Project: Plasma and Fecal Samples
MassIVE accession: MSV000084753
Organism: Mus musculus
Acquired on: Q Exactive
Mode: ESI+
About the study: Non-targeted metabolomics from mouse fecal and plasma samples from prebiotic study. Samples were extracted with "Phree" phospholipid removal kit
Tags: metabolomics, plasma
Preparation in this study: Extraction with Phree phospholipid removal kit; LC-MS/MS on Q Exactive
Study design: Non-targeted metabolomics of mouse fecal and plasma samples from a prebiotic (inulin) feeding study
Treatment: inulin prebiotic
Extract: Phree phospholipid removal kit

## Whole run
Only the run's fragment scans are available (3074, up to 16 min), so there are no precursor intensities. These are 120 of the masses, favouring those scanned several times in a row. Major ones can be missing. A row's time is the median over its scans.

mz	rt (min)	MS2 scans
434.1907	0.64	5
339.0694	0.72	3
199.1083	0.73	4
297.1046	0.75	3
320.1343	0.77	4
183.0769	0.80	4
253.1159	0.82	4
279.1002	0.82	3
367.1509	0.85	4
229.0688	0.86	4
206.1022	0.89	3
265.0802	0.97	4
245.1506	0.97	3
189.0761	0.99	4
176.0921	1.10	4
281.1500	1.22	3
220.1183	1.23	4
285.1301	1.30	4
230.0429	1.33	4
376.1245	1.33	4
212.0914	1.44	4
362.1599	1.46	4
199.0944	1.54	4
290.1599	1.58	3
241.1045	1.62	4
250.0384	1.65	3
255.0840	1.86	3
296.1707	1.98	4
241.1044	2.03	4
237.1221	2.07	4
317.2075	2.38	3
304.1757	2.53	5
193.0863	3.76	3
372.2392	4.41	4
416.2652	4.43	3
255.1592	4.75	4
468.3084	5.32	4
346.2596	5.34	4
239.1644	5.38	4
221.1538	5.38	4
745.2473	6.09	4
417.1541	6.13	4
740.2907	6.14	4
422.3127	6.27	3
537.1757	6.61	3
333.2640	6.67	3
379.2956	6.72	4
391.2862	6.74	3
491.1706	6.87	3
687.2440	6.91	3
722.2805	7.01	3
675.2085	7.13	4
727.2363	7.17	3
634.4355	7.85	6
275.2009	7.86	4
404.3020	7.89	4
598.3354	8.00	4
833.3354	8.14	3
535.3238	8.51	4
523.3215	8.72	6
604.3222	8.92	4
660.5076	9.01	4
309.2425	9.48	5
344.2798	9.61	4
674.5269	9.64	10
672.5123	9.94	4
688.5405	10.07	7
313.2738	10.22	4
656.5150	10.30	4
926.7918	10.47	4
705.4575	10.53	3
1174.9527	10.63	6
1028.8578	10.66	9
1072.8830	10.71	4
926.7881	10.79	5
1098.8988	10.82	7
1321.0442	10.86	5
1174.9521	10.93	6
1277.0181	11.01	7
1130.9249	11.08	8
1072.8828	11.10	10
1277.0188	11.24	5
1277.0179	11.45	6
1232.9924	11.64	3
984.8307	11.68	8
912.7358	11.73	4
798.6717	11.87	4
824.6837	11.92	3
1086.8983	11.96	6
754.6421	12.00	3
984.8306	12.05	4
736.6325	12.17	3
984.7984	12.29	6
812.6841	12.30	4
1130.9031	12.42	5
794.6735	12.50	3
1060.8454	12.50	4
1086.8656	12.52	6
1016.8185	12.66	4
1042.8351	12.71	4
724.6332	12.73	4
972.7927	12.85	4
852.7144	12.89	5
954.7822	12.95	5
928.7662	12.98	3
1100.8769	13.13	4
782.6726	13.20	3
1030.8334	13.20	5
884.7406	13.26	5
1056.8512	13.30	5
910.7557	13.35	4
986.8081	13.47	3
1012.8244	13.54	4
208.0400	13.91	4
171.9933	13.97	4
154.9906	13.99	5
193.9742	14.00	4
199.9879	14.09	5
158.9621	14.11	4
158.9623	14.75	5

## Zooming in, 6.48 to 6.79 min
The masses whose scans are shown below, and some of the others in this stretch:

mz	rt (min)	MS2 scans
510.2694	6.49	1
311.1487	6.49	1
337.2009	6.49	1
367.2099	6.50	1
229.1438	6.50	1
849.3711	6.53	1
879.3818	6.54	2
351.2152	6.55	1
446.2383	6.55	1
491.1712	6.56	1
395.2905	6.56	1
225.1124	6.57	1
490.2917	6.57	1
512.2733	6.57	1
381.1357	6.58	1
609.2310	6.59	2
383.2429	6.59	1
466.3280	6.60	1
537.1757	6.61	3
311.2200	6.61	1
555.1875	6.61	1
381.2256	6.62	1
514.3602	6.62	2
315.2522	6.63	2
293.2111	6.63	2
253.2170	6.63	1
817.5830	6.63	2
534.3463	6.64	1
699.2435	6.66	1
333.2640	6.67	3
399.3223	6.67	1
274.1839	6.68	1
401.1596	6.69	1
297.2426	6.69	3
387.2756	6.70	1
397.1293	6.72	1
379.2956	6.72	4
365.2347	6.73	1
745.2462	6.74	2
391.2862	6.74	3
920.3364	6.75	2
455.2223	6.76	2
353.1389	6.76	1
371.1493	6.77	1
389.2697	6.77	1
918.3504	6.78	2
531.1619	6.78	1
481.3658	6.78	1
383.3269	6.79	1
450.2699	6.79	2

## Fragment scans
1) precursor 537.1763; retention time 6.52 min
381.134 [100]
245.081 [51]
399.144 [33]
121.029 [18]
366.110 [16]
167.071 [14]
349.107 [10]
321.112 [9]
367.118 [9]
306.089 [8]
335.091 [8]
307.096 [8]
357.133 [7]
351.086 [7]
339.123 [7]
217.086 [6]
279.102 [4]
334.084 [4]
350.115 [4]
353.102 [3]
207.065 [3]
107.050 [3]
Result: Composition C29H29O10+; not identified further. Confidence 0.96.
Annotated peaks:
- 399.144 = C22H23O7+
- 381.134 = C22H21O6+
- 367.118 = C21H19O6+
- 366.110 = C21H18O6+•
- 357.133 = C20H21O6+
- 351.086 = C20H15O6+
- 349.107 = C21H17O5+
- 339.123 = C20H19O5+
- 335.091 = C20H15O5+
- 321.112 = C20H17O4+
- 307.096 = C19H15O4+
- 279.102 = C18H15O3+
- 245.081 = C14H13O4+
- 217.086 = C13H13O3+
- 167.071 = C9H11O3+
- 121.029 = C7H5O2+

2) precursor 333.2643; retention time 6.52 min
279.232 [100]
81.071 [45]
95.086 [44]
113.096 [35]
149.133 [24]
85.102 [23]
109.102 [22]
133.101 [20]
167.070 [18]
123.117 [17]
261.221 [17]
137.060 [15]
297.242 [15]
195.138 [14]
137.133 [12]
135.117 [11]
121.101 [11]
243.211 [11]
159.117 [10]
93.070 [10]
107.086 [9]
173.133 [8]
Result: Likely formula C18H36O5 ([M+H]+, ion C18H37O5+). Confidence 0.95. Class: Fatty Acyls.
Annotated peaks:
- 297.242 = C18H33O3+ (loss of 2 H2O)
- 279.232 = C18H31O2+ (loss of 3 H2O)
- 261.221 = C18H29O+
- 243.211 = C18H27+
- 173.133 = C13H17+
- 159.117 = C12H15+
- 149.133 = C11H17+
- 137.133 = C10H17+
- 137.060 = C8H9O2+
- 135.117 = C10H15+
- 133.101 = C10H13+
- 123.117 = C9H15+
- 121.101 = C9H13+
- 113.096 = C7H13O+
- 109.102 = C8H13+
- 107.086 = C8H11+
- 95.086 = C7H11+
- 93.070 = C7H9+
- 85.102 = C6H13+
- 81.071 = C6H9+
Structure candidates for C18H36O5 [M+H]+, most likely first:
- CCCCCC(O)C(O)CC(O)CCCCCCCCC(=O)O (in silico): 5%
- 9,10,13-trihydroxystearic acid, CCCCCC(O)CCC(O)C(O)CCCCCCCC(=O)O: 4%
- 9,12,13-trihydroxyoctadecanoic acid, CCCCCC(O)C(O)CCC(O)CCCCCCCC(=O)O (in silico): 3%
- something else: 88%

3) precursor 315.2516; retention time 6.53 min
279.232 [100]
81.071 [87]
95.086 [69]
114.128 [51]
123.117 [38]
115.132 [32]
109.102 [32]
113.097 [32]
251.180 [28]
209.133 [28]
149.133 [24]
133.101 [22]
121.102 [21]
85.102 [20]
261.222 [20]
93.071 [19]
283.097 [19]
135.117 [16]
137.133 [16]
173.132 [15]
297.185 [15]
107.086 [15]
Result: Likely formula C18H34O4 ([M+H]+, ion C18H35O4+). Confidence 0.78.
Annotated peaks:
- 279.232 = C18H31O2+ (loss of 2 H2O)
- 261.222 = C18H29O+ (loss of 3 H2O)
- 173.132 = C13H17+
- 149.133 = C11H17+
- 137.133 = C10H17+
- 135.117 = C10H15+
- 133.101 = C10H13+
- 123.117 = C9H15+
- 121.102 = C9H13+
- 113.097 = C7H13O+
- 109.102 = C8H13+
- 107.086 = C8H11+
- 95.086 = C7H11+
- 93.071 = C7H9+
- 85.102 = C6H13+
- 81.071 = C6H9+
Structure candidates for C18H34O4 [M+H]+, most likely first:
- 18-hydroxy-(9,10)-epoxy-octadecanoate, O=C(O)CCCCCCCC1OC1CCCCCCCCO: 10%
- something else: 90%

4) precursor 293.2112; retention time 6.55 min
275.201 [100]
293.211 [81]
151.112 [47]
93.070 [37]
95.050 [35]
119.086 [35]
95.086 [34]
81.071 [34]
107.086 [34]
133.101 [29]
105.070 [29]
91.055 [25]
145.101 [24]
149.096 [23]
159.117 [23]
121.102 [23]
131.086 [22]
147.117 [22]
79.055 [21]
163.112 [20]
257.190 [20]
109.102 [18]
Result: Composition C18H29O3+; not identified further. Confidence 1.00.
Annotated peaks:
- 293.211 = precursor
- 275.201 = C18H27O2+ (loss of H2O)
- 257.190 = C18H25O+ (loss of 2 H2O)
- 163.112 = C11H15O+
- 159.117 = C12H15+
- 151.112 = C10H15O+
- 149.096 = C10H13O+
- 147.117 = C11H15+
- 145.101 = C11H13+
- 133.101 = C10H13+
- 131.086 = C10H11+
- 121.102 = C9H13+
- 119.086 = C9H11+
- 109.102 = C8H13+
- 107.086 = C8H11+
- 105.070 = C8H9+
- 95.086 = C7H11+
- 95.050 = C6H7O+
- 93.070 = C7H9+
- 91.055 = C7H7+
- 81.071 = C6H9+
- 79.055 = C6H7+

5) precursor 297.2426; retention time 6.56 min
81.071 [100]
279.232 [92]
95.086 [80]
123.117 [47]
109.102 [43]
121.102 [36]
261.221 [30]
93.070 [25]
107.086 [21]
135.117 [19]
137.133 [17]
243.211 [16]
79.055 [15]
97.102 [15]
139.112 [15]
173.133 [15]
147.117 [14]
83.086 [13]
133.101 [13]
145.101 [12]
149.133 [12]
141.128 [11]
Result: Composition C18H33O3+; not identified further. Confidence 1.00.
Annotated peaks:
- 279.232 = C18H31O2+ (loss of H2O)
- 261.221 = C18H29O+ (loss of 2 H2O)
- 243.211 = C18H27+ (loss of 3 H2O)
- 149.133 = C11H17+
- 147.117 = C11H15+
- 145.101 = C11H13+
- 141.128 = C9H17O+
- 139.112 = C9H15O+
- 137.133 = C10H17+
- 135.117 = C10H15+
- 133.101 = C10H13+
- 123.117 = C9H15+
- 121.102 = C9H13+
- 109.102 = C8H13+
- 107.086 = C8H11+
- 97.102 = C7H13+
- 95.086 = C7H11+
- 93.070 = C7H9+
- 83.086 = C6H11+
- 81.071 = C6H9+
- 79.055 = C6H7+

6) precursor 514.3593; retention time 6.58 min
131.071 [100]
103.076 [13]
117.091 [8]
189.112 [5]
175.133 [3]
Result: Likely formula C24H48O10 ([M+NH4]+, ion C24H52NO10+). Confidence 0.98. Class: Organooxygen compounds.
Annotated peaks:
- 189.112 = C9H17O4+
- 131.071 = C6H11O3+
- 117.091 = C6H13O2+
- 103.076 = C5H11O2+
Structure candidates for C24H48O10 [M+NH4]+, most likely first:
- CC(O)COC(C)COC(C)COC(C)COC(C)COC(C)COC(C)COC(C)C(=O)O (in silico): 13%
- CC(O)COC(C)COC(C)COC(C)COC(C)COC(C)COC(C)COCCC(=O)O: 10%
- CC(O)COC(C)COC(C)COC(C)C(=O)OC(C)COC(C)COC(C)COC(C)CO: 4%
- something else: 73%

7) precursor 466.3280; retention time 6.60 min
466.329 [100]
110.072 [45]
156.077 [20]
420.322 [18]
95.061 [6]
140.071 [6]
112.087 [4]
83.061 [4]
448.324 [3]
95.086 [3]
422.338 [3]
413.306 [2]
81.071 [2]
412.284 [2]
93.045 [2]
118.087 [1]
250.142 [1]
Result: Tentative composition C25H44N3O5+. Confidence 0.53.
Annotated peaks:
- 466.329 = precursor
- 422.338 = C24H44N3O3+ (loss of CO2)
- 420.322 = C24H42N3O3+ (loss of CH2O2)
- 156.077 = C6H10N3O2+
- 140.071 = C7H10NO2+
- 112.087 = C5H10N3+
- 110.072 = C5H8N3+
- 95.086 = C7H11+
- 95.061 = C5H7N2+
- 83.061 = C4H7N2+
- 81.071 = C6H9+
Structure candidates for C25H43N3O5 [M+H]+, most likely first:
- O=C(O)CCCCCCCCCCCCCCCCCC(=O)NC(Cc1cnc[nH]1)C(=O)O (in silico): 10%
- something else: 90%

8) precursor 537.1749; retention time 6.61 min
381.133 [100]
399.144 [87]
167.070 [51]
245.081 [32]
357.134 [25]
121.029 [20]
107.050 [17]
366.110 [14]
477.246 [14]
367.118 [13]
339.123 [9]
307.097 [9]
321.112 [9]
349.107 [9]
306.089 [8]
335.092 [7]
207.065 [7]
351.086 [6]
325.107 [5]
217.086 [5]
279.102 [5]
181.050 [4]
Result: Composition C29H29O10+; not identified further. Confidence 0.96.
Annotated peaks:
- 399.144 = C22H23O7+
- 381.133 = C22H21O6+
- 367.118 = C21H19O6+
- 366.110 = C21H18O6+•
- 357.134 = C20H21O6+
- 351.086 = C20H15O6+
- 349.107 = C21H17O5+
- 339.123 = C20H19O5+
- 335.092 = C20H15O5+
- 325.107 = C19H17O5+
- 321.112 = C20H17O4+
- 307.097 = C19H15O4+
- 279.102 = C18H15O3+
- 245.081 = C14H13O4+
- 217.086 = C13H13O3+
- 207.065 = C11H11O4+
- 181.050 = C9H9O4+
- 167.070 = C9H11O3+
- 121.029 = C7H5O2+
- 107.050 = C7H7O+

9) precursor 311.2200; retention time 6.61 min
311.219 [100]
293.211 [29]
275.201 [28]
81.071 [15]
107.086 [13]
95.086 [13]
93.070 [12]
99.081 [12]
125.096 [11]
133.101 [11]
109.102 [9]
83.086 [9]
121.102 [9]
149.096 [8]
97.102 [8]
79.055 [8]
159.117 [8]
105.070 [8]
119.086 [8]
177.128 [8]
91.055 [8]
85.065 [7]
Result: Precursor loses H2O to 293.211. Fragments with one fitting formula: 133.101 C10H13+, 125.096 C8H13O+, 121.102 C9H13+, 109.102 C8H13+, 107.086 C8H11+, 105.070 C8H9+, 99.081 C6H11O+, 97.102 C7H13+, 95.086 C7H11+, 93.070 C7H9+, 91.055 C7H7+, 85.065 C5H9O+, 83.086 C6H11+, 81.071 C6H9+, 79.055 C6H7+.

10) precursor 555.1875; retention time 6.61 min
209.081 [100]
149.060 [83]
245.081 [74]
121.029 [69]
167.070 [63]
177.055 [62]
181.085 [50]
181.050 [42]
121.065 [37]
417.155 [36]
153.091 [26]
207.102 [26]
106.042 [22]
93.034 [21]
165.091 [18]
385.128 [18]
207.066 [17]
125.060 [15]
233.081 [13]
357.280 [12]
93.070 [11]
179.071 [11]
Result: Tentative composition C29H31O11+. Another ion of the same compound would help confirm this. Confidence 0.83.
Annotated peaks:
- 417.155 = C22H25O8+
- 385.128 = C21H21O7+
- 245.081 = C14H13O4+
- 233.081 = C13H13O4+
- 209.081 = C11H13O4+
- 207.102 = C12H15O3+
- 207.066 = C11H11O4+
- 181.085 = C10H13O3+
- 181.050 = C9H9O4+
- 179.071 = C10H11O3+
- 177.055 = C10H9O3+
- 167.070 = C9H11O3+
- 165.091 = C10H13O2+
- 153.091 = C9H13O2+
- 149.060 = C9H9O2+
- 125.060 = C7H9O2+
- 121.065 = C8H9O+
- 121.029 = C7H5O2+
- 106.042 = C7H6O+•
- 93.070 = C7H9+
- 93.034 = C6H5O+

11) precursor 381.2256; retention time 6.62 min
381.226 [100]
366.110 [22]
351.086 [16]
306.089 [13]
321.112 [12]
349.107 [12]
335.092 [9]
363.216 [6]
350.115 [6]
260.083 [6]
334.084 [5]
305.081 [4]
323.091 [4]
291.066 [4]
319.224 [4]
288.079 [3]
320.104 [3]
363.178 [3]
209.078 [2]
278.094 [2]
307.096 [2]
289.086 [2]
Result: Precursor loses H2O to 363.216.

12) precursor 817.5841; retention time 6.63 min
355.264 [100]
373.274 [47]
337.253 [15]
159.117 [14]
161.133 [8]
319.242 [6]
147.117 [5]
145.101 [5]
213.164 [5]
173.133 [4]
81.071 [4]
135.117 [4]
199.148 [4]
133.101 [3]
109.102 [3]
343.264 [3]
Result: Composition C48H81O10+; not identified further. Confidence 1.00. Class: Steroids and steroid derivatives.
Annotated peaks:
- 373.274 = C24H37O3+
- 355.264 = C24H35O2+
- 337.253 = C24H33O+
- 319.242 = C24H31+
- 213.164 = C16H21+
- 173.133 = C13H17+
- 161.133 = C12H17+
- 159.117 = C12H15+
- 147.117 = C11H15+
- 145.101 = C11H13+
- 81.071 = C6H9+

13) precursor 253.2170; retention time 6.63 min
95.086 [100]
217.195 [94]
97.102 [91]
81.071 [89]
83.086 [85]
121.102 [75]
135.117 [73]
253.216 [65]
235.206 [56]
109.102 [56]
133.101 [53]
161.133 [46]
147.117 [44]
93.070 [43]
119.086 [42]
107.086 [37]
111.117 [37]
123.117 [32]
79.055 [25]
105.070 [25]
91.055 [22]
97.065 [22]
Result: Composition C16H29O2+; not identified further. Confidence 1.00. Class: Fatty Acyls.
Annotated peaks:
- 253.216 = precursor
- 235.206 = C16H27O+ (loss of H2O)
- 217.195 = C16H25+ (loss of 2 H2O)
- 135.117 = C10H15+
- 133.101 = C10H13+
- 123.117 = C9H15+
- 121.102 = C9H13+
- 119.086 = C9H11+
- 111.117 = C8H15+
- 109.102 = C8H13+
- 107.086 = C8H11+
- 105.070 = C8H9+
- 97.102 = C7H13+
- 97.065 = C6H9O+
- 95.086 = C7H11+
- 93.070 = C7H9+
- 91.055 = C7H7+
- 83.086 = C6H11+
- 81.071 = C6H9+
- 79.055 = C6H7+

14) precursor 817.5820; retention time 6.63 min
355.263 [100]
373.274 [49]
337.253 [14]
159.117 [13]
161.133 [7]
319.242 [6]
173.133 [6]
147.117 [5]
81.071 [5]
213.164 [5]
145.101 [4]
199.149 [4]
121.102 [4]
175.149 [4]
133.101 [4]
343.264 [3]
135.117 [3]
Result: Composition C48H81O10+; not identified further. Confidence 1.00. Class: Steroids and steroid derivatives.
Annotated peaks:
- 373.274 = C24H37O3+
- 355.263 = C24H35O2+
- 337.253 = C24H33O+
- 319.242 = C24H31+
- 213.164 = C16H21+
- 173.133 = C13H17+
- 161.133 = C12H17+
- 159.117 = C12H15+
- 147.117 = C11H15+
- 145.101 = C11H13+
- 81.071 = C6H9+

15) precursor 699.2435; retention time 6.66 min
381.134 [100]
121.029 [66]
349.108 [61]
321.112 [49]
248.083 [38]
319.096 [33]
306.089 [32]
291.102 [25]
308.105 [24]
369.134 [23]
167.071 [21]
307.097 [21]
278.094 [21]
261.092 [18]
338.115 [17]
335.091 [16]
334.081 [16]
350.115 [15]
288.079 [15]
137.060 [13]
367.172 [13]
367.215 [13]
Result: Tentative formulas, best first: C39H39O12+, score 0.65. The first would be C39H38O12 as [M+H]+. Under C39H39O12+: assigned ions: 381.134 C22H21O6+, 369.134 C21H21O6+, 349.108 C21H17O5+, 335.091 C20H15O5+, 321.112 C20H17O4+, 319.096 C20H15O4+, 307.097 C19H15O4+, 291.102 C19H15O3+, 261.092 C18H13O2+, 167.071 C9H11O3+, 137.060 C8H9O2+, 121.029 C7H5O2+.

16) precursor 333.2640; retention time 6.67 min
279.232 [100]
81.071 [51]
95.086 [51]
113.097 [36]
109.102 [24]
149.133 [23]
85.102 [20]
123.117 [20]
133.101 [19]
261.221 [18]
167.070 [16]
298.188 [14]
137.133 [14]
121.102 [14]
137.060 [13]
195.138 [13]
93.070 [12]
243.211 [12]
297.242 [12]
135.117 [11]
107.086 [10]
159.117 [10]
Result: Likely formula C18H36O5 ([M+H]+, ion C18H37O5+). Confidence 0.95. Class: Fatty Acyls.
Annotated peaks:
- 297.242 = C18H33O3+ (loss of 2 H2O)
- 279.232 = C18H31O2+ (loss of 3 H2O)
- 261.221 = C18H29O+
- 243.211 = C18H27+
- 159.117 = C12H15+
- 149.133 = C11H17+
- 137.133 = C10H17+
- 137.060 = C8H9O2+
- 135.117 = C10H15+
- 133.101 = C10H13+
- 123.117 = C9H15+
- 121.102 = C9H13+
- 113.097 = C7H13O+
- 109.102 = C8H13+
- 107.086 = C8H11+
- 95.086 = C7H11+
- 93.070 = C7H9+
- 85.102 = C6H13+
- 81.071 = C6H9+
Structure candidates for C18H36O5 [M+H]+, most likely first:
- CCCCCC(O)C(O)CC(O)CCCCCCCCC(=O)O (in silico): 5%
- 9,10,13-trihydroxystearic acid, CCCCCC(O)CCC(O)C(O)CCCCCCCC(=O)O: 4%
- 9,12,13-trihydroxyoctadecanoic acid, CCCCCC(O)C(O)CCC(O)CCCCCCCC(=O)O (in silico): 3%
- something else: 88%

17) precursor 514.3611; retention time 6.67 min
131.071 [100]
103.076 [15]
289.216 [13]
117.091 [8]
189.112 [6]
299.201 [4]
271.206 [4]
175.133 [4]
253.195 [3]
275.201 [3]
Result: Likely formula C24H48O10 ([M+NH4]+, ion C24H52NO10+). Confidence 0.96. Class: Organooxygen compounds.
Annotated peaks:
- 189.112 = C9H17O4+
- 131.071 = C6H11O3+
- 117.091 = C6H13O2+
- 103.076 = C5H11O2+
Structure candidates for C24H48O10 [M+NH4]+, most likely first:
- CC(O)COC(C)COC(C)COC(C)COC(C)COC(C)COC(C)COC(C)C(=O)O (in silico): 13%
- CC(O)COC(C)COC(C)COC(C)COC(C)COC(C)COC(C)COCCC(=O)O: 10%
- CC(O)COC(C)COC(C)COC(C)C(=O)OC(C)COC(C)COC(C)COC(C)CO: 4%
- something else: 73%

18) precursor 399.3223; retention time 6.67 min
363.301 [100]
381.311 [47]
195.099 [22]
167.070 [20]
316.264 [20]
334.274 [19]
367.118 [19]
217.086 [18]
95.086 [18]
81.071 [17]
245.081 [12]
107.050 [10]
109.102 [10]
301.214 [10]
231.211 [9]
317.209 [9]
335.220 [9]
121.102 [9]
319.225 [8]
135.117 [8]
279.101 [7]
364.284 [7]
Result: Likely formula C22H42N2O4 ([M+H]+, ion C22H43N2O4+). Confidence 0.73.
Annotated peaks:
- 381.311 = C22H41N2O3+ (loss of H2O)
- 364.284 = C22H38NO3+ (loss of H2O + NH3)
- 363.301 = C22H39N2O2+ (loss of 2 H2O)
- 334.274 = C21H36NO2+
- 316.264 = C21H34NO+
- 301.214 = C15H29N2O4+ (loss of C7H14)
- 167.070 = C9H11O3+
- 135.117 = C10H15+
- 121.102 = C9H13+
- 109.102 = C8H13+
- 107.050 = C7H7O+
- 95.086 = C7H11+
- 81.071 = C6H9+

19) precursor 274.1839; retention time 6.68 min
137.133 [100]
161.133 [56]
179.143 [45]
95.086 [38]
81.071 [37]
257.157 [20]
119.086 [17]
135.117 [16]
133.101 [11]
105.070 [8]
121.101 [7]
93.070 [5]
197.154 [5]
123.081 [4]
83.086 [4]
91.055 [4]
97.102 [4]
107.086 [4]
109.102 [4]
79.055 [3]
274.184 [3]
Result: Composition C14H28NO2S+; not identified further. Confidence 0.96.
Annotated peaks:
- 274.184 = precursor
- 257.157 = C14H25O2S+ (loss of NH3)
- 197.154 = C12H21O2+ (loss of C2H7NS)
- 179.143 = C12H19O+
- 161.133 = C12H17+
- 137.133 = C10H17+
- 135.117 = C10H15+
- 133.101 = C10H13+
- 123.081 = C8H11O+
- 121.101 = C9H13+
- 119.086 = C9H11+
- 105.070 = C8H9+
- 95.086 = C7H11+
- 93.070 = C7H9+
- 91.055 = C7H7+
- 83.086 = C6H11+
- 81.071 = C6H9+

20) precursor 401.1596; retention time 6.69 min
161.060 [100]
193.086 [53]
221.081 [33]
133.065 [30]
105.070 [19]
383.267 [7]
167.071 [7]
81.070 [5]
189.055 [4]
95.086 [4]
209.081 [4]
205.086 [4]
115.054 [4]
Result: Likely formula C22H24O7 ([M+H]+, ion C22H25O7+). Confidence 0.80.
Annotated peaks:
- 221.081 = C12H13O4+
- 193.086 = C11H13O3+
- 189.055 = C11H9O3+
- 167.071 = C9H11O3+
- 161.060 = C10H9O2+
- 133.065 = C9H9O+
- 105.070 = C8H9+
- 95.086 = C7H11+
- 81.070 = C6H9+
Structure candidates for C22H24O7 [M+H]+, most likely first:
- Brevipolide H, COc1ccc(C=CC(=O)OC(C)C(=O)C2CC2C(O)C2CC=CC(=O)O2)cc1: 14%
- something else: 86%

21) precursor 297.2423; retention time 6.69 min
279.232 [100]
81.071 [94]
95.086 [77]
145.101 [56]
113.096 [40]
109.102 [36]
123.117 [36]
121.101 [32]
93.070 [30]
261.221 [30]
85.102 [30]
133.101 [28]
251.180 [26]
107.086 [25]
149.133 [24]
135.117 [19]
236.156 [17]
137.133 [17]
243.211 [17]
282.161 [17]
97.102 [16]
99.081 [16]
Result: Composition C18H33O3+; not identified further. Confidence 1.00.
Annotated peaks:
- 279.232 = C18H31O2+ (loss of H2O)
- 261.221 = C18H29O+ (loss of 2 H2O)
- 243.211 = C18H27+ (loss of 3 H2O)
- 149.133 = C11H17+
- 145.101 = C11H13+
- 137.133 = C10H17+
- 135.117 = C10H15+
- 133.101 = C10H13+
- 123.117 = C9H15+
- 121.101 = C9H13+
- 113.096 = C7H13O+
- 109.102 = C8H13+
- 107.086 = C8H11+
- 99.081 = C6H11O+
- 97.102 = C7H13+
- 95.086 = C7H11+
- 93.070 = C7H9+
- 85.102 = C6H13+
- 81.071 = C6H9+

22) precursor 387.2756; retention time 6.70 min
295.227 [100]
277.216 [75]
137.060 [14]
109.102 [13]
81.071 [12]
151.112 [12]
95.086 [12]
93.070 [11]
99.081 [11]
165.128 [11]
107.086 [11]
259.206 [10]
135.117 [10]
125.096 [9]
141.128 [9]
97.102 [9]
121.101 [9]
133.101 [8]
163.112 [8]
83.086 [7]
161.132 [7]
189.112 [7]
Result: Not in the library, but it fragments like MG 18:2 offset by +31.9898 = +O2. (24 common, 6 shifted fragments) Ion C21H39O6+, neutral C21H38O6. Treat the relationship as a lead only.
Annotated peaks:
- 295.227 = C18H31O3+ (loss of C3H8O3)
- 277.216 = C18H29O2+
- 161.132 = C12H17+
- 151.112 = C10H15O+
- 141.128 = C9H17O+
- 137.060 = C8H9O2+
- 135.117 = C10H15+
- 133.101 = C10H13+
- 121.101 = C9H13+
- 109.102 = C8H13+
- 107.086 = C8H11+
- 99.081 = C6H11O+
- 97.102 = C7H13+
- 95.086 = C7H11+
- 93.070 = C7H9+
- 83.086 = C6H11+
- 81.071 = C6H9+

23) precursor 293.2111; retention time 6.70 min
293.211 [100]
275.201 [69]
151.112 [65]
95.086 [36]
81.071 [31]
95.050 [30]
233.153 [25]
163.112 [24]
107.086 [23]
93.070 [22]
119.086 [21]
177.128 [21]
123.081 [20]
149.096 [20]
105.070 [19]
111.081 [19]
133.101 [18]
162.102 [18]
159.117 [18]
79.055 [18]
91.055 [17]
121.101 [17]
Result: Composition C18H29O3+; not identified further. Confidence 1.00. Class: Fatty Acyls.
Annotated peaks:
- 293.211 = precursor
- 275.201 = C18H27O2+ (loss of H2O)
- 233.153 = C15H21O2+ (loss of C3H8O)
- 177.128 = C12H17O+
- 163.112 = C11H15O+
- 159.117 = C12H15+
- 151.112 = C10H15O+
- 149.096 = C10H13O+
- 133.101 = C10H13+
- 123.081 = C8H11O+
- 121.101 = C9H13+
- 119.086 = C9H11+
- 111.081 = C7H11O+
- 107.086 = C8H11+
- 105.070 = C8H9+
- 95.086 = C7H11+
- 95.050 = C6H7O+
- 93.070 = C7H9+
- 91.055 = C7H7+
- 81.071 = C6H9+
- 79.055 = C6H7+

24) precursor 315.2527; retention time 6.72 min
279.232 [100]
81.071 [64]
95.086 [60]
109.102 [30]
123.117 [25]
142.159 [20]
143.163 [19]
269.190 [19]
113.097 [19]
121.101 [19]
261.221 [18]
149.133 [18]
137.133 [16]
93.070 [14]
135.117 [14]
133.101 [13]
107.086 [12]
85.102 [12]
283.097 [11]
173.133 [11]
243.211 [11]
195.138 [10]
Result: Likely formula C18H34O4 ([M+H]+, ion C18H35O4+). Confidence 0.79.
Annotated peaks:
- 279.232 = C18H31O2+ (loss of 2 H2O)
- 261.221 = C18H29O+ (loss of 3 H2O)
- 243.211 = C18H27+
- 173.133 = C13H17+
- 149.133 = C11H17+
- 137.133 = C10H17+
- 135.117 = C10H15+
- 133.101 = C10H13+
- 123.117 = C9H15+
- 121.101 = C9H13+
- 113.097 = C7H13O+
- 109.102 = C8H13+
- 107.086 = C8H11+
- 95.086 = C7H11+
- 93.070 = C7H9+
- 85.102 = C6H13+
- 81.071 = C6H9+
Structure candidates for C18H34O4 [M+H]+, most likely first:
- 18-hydroxy-(9,10)-epoxy-octadecanoate, O=C(O)CCCCCCCC1OC1CCCCCCCCO: 10%
- something else: 90%

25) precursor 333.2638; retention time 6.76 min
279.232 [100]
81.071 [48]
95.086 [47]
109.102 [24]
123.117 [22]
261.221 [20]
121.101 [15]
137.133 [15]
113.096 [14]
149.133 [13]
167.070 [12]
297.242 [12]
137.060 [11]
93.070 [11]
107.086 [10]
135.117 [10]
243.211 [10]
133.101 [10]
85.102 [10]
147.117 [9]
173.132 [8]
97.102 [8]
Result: Likely formula C18H36O5 ([M+H]+, ion C18H37O5+). Confidence 0.96. Class: Fatty Acyls.
Annotated peaks:
- 297.242 = C18H33O3+ (loss of 2 H2O)
- 279.232 = C18H31O2+ (loss of 3 H2O)
- 261.221 = C18H29O+
- 243.211 = C18H27+
- 173.132 = C13H17+
- 149.133 = C11H17+
- 147.117 = C11H15+
- 137.133 = C10H17+
- 137.060 = C8H9O2+
- 135.117 = C10H15+
- 133.101 = C10H13+
- 123.117 = C9H15+
- 121.101 = C9H13+
- 113.096 = C7H13O+
- 109.102 = C8H13+
- 107.086 = C8H11+
- 97.102 = C7H13+
- 95.086 = C7H11+
- 93.070 = C7H9+
- 85.102 = C6H13+
- 81.071 = C6H9+
Structure candidates for C18H36O5 [M+H]+, most likely first:
- CCCCCC(O)C(O)CC(O)CCCCCCCCC(=O)O (in silico): 5%
- 9,10,13-trihydroxystearic acid, CCCCCC(O)CCC(O)C(O)CCCCCCCC(=O)O: 4%
- 9,12,13-trihydroxyoctadecanoic acid, CCCCCC(O)C(O)CCC(O)CCCCCCCC(=O)O (in silico): 3%
- something else: 88%

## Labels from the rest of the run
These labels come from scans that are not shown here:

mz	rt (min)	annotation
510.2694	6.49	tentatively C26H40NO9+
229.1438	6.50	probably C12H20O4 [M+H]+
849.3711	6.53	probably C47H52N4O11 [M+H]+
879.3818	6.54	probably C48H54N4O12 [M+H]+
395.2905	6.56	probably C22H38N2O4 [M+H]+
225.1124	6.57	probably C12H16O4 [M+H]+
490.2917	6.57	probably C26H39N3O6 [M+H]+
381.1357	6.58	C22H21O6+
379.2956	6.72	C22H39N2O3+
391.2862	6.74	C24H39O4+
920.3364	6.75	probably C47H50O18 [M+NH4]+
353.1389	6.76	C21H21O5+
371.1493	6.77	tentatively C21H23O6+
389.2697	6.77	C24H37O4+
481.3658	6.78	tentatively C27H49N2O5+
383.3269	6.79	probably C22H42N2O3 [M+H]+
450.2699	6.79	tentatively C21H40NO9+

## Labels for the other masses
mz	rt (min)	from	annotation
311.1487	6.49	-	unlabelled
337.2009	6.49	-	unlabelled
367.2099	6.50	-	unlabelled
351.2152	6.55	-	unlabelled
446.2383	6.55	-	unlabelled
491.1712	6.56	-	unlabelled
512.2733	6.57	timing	probably [M+Na]+ of the molecule that gives 490.2917 (C26H39N3O6)
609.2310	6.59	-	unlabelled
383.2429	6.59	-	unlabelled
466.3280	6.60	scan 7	tentatively C25H44N3O5+
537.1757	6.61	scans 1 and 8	C29H29O10+
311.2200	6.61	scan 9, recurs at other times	unlabelled (perhaps background, or a peak's tail)
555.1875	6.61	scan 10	tentatively C29H31O11+
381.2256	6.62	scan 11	unlabelled
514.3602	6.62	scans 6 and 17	probably C24H48O10 [M+NH4]+
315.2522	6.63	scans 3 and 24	probably C18H34O4 [M+H]+
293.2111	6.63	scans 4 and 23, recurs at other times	C18H29O3+ (perhaps background, or a peak's tail)
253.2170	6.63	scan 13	C16H29O2+
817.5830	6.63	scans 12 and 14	C48H81O10+
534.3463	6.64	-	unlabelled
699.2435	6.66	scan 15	unlabelled
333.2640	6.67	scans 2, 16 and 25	probably C18H36O5 [M+H]+
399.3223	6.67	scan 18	probably C22H42N2O4 [M+H]+
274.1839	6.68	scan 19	C14H28NO2S+
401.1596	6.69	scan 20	probably C22H24O7 [M+H]+
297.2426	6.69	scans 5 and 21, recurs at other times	C18H33O3+ (perhaps background, or a peak's tail)
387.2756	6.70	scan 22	C21H39O6+
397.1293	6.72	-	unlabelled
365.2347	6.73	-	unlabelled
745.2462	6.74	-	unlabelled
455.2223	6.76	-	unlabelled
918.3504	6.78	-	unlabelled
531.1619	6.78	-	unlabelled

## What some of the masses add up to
- At 6.57 min, 2 masses probably come from one molecule, C26H39N3O6: 490.2917 [M+H]+ and 512.2733 [M+Na]+.